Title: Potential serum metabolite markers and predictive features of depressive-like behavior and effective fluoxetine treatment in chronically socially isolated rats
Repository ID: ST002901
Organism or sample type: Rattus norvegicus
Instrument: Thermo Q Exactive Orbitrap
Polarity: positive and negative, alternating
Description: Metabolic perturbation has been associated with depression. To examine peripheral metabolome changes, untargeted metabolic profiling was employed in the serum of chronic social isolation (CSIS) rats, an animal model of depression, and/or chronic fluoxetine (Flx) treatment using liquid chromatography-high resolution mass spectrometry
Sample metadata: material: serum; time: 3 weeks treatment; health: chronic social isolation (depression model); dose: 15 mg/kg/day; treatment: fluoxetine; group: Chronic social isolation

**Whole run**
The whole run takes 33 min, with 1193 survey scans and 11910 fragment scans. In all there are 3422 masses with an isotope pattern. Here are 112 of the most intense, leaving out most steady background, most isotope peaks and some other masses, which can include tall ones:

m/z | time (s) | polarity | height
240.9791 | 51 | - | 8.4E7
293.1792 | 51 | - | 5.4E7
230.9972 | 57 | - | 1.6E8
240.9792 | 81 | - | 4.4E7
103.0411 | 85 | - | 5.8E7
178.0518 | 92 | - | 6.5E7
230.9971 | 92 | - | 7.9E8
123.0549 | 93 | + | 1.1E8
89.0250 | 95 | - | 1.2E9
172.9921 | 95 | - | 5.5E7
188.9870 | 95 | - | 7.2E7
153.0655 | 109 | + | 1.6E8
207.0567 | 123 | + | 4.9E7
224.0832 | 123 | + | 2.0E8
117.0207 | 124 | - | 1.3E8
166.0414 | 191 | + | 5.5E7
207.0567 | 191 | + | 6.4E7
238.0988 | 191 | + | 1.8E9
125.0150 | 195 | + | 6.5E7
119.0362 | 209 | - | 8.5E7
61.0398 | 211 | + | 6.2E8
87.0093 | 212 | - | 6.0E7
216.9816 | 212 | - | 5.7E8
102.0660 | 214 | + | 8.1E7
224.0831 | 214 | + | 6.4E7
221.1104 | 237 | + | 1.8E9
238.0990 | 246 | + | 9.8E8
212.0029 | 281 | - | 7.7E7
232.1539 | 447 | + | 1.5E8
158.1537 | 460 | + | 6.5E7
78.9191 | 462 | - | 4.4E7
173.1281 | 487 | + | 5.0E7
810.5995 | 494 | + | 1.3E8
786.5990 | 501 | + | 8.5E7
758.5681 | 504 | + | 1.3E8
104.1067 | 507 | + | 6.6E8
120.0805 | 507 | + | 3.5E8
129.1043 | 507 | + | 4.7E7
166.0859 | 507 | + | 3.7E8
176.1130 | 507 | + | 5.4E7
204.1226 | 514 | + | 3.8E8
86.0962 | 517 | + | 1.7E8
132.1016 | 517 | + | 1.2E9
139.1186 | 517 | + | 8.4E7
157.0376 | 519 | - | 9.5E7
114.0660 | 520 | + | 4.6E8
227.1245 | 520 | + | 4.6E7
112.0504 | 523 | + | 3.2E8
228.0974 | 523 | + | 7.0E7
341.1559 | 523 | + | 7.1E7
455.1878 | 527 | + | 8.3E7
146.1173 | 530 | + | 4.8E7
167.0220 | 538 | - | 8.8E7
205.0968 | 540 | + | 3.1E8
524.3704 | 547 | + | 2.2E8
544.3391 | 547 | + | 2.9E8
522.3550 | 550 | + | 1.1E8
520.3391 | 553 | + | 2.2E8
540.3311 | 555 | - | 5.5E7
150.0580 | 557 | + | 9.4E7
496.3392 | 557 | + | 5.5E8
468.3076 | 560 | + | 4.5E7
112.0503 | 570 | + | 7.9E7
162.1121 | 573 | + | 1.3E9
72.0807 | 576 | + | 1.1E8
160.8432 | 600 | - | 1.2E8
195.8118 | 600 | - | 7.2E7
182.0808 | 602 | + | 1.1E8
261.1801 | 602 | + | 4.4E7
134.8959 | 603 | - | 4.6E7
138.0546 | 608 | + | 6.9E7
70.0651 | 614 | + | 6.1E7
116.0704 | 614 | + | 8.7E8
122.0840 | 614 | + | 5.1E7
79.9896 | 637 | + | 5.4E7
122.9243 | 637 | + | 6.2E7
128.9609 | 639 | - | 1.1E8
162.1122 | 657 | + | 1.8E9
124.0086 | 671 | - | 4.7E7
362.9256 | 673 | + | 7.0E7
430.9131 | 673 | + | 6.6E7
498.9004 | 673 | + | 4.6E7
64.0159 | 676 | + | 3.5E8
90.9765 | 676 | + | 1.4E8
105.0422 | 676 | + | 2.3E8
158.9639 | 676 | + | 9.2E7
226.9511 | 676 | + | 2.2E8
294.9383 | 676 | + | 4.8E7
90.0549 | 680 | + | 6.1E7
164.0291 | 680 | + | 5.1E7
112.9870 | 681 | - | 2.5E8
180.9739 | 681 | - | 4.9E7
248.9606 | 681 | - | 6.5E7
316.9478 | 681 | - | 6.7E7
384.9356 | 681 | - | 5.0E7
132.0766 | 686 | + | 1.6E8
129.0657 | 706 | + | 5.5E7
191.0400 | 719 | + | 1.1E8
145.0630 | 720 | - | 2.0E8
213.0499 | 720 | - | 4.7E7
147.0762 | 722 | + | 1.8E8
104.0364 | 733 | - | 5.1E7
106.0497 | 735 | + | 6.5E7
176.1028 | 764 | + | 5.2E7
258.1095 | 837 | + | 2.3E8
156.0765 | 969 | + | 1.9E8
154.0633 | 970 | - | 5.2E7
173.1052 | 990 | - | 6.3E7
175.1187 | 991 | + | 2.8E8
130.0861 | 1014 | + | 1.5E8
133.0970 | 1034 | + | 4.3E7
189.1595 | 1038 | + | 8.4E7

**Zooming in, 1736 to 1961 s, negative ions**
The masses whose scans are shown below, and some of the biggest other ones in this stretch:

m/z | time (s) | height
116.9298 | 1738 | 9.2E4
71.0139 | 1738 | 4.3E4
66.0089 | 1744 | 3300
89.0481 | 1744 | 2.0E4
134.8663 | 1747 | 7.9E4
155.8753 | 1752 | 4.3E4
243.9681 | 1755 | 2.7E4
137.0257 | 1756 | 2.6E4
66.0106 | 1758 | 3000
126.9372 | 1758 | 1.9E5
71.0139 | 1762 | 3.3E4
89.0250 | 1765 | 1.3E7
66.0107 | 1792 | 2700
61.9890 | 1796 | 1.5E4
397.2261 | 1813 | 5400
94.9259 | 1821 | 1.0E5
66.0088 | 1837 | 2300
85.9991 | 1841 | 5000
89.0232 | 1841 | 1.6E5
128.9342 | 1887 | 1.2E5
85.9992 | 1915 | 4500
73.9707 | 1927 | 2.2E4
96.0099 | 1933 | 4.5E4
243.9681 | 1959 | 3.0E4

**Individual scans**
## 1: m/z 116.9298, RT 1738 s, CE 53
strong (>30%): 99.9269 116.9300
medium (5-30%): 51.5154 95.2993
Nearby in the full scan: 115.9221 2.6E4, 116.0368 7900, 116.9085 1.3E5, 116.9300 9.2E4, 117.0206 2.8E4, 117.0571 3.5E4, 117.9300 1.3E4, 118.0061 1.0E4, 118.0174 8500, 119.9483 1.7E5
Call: Reads as inorganic or metal-containing ion. A better scan would help confirm this. The spectrum may be mixed.

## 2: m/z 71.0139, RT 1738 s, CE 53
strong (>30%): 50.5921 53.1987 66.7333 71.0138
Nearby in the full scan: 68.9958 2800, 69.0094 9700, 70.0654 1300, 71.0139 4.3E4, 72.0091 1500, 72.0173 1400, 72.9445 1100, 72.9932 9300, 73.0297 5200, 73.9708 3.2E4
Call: Ion formula probably C3H3O2-. This ion alone may not settle the call. Much of the strong signal is not assigned to this ion.

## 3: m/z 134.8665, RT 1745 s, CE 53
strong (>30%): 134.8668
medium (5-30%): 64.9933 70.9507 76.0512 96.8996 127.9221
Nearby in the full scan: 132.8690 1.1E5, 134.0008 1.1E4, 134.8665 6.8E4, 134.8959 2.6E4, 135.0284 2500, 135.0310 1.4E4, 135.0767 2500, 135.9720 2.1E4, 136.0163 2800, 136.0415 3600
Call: Reads as inorganic or metal-containing ion.

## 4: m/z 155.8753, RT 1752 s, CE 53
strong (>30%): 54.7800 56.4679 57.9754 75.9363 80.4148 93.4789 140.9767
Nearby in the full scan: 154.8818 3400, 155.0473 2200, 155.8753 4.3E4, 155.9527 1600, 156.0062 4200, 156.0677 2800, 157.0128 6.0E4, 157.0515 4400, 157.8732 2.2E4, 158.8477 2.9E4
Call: Reads as inorganic or metal-containing ion. A better scan would help confirm this.

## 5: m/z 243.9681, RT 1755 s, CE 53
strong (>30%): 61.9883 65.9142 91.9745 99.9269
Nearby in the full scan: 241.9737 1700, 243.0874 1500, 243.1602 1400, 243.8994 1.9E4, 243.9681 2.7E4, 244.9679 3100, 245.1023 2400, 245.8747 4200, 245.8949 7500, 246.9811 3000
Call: Reads as inorganic or metal-containing ion.

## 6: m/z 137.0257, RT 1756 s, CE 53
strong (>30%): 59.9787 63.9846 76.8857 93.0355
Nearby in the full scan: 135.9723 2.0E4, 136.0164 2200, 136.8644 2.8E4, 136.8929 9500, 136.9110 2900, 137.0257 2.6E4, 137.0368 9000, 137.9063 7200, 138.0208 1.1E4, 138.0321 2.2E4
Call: Reads as inorganic or metal-containing ion. The spectrum may be mixed.

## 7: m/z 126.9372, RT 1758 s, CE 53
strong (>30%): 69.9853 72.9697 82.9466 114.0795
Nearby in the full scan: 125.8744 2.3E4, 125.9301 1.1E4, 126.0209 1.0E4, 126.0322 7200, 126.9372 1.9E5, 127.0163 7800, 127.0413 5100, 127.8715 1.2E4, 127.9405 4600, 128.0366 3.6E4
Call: Reads as inorganic or metal-containing ion.

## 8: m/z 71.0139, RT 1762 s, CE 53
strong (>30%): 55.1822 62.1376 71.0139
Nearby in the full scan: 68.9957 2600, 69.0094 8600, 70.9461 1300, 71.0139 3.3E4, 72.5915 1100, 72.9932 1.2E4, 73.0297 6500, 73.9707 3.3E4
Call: Ion formula probably C3H3O2-. This ion alone may not settle the call.

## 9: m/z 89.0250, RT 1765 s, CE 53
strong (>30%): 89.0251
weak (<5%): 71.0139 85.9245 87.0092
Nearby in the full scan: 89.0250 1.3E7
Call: Ion C3H5O3-, likely [M-H]- of C3H6O3; structure open.
Annotated peaks: 89.0251: C3H5O3- precursor | 71.0139: C3H3O2- (loss of H2O)

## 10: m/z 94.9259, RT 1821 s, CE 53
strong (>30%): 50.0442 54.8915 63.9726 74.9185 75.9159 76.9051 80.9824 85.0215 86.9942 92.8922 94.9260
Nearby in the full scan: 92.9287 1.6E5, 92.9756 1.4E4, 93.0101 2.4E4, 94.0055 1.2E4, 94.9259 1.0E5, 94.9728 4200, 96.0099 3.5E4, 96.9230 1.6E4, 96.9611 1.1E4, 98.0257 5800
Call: Reads as inorganic or metal-containing ion.

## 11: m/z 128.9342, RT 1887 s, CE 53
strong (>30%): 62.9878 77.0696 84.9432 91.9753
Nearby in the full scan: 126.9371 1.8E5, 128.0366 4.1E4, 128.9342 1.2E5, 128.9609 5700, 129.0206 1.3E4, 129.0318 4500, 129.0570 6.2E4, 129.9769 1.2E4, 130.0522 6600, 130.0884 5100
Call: Reads as inorganic or metal-containing ion.

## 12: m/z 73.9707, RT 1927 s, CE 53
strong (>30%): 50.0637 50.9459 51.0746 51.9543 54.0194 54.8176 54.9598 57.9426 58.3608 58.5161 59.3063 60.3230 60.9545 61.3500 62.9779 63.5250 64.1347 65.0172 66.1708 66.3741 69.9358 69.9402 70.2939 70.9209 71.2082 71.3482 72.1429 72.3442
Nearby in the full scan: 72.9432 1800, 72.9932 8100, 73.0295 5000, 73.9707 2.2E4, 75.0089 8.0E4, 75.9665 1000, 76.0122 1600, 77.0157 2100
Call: Reads as inorganic or metal-containing ion.

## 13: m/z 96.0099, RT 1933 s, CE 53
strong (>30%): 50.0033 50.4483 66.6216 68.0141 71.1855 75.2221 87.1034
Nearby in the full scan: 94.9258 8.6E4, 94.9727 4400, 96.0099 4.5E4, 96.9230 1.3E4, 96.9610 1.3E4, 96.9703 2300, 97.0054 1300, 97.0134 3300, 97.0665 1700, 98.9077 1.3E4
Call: Ion formula probably C4H2NO2-. Much of the strong signal is not assigned to this ion.

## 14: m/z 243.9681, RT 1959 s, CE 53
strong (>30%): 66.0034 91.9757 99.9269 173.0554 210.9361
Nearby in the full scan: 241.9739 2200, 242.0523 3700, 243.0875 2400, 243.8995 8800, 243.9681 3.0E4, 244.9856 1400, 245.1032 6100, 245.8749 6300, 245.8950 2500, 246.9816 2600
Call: Reads as inorganic or metal-containing ion.

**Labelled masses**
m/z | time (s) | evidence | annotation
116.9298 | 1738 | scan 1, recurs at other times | probably an inorganic or metal-containing ion (perhaps background, or a peak's tail)
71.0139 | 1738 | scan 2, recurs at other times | tentatively C3H3O2- (the spectrum may be mixed) (perhaps background, or a peak's tail)
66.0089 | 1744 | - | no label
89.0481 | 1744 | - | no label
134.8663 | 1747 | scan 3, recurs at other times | probably an inorganic or metal-containing ion (perhaps background, or a peak's tail)
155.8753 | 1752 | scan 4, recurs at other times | probably an inorganic or metal-containing ion (perhaps background, or a peak's tail)
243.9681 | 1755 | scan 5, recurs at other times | probably an inorganic or metal-containing ion (perhaps background, or a peak's tail)
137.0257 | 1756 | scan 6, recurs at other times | probably an inorganic or metal-containing ion (perhaps background, or a peak's tail)
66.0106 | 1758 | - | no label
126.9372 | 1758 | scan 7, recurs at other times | probably an inorganic or metal-containing ion (perhaps background, or a peak's tail)
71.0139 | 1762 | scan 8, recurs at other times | tentatively C3H3O2- (perhaps background, or a peak's tail)
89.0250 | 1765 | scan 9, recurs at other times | probably C3H6O3 [M-H]- (perhaps background, or a peak's tail)
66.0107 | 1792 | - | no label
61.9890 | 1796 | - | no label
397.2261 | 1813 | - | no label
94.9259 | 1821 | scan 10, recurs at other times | probably an inorganic or metal-containing ion (perhaps background, or a peak's tail)
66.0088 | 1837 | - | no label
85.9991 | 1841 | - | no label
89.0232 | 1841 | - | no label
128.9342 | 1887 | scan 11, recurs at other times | probably an inorganic or metal-containing ion (perhaps background, or a peak's tail)
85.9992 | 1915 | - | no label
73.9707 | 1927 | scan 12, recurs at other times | probably an inorganic or metal-containing ion (perhaps background, or a peak's tail)
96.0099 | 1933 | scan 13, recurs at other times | tentatively C4H2NO2- (the spectrum may be mixed) (perhaps background, or a peak's tail)
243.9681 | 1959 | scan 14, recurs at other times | probably an inorganic or metal-containing ion (perhaps background, or a peak's tail)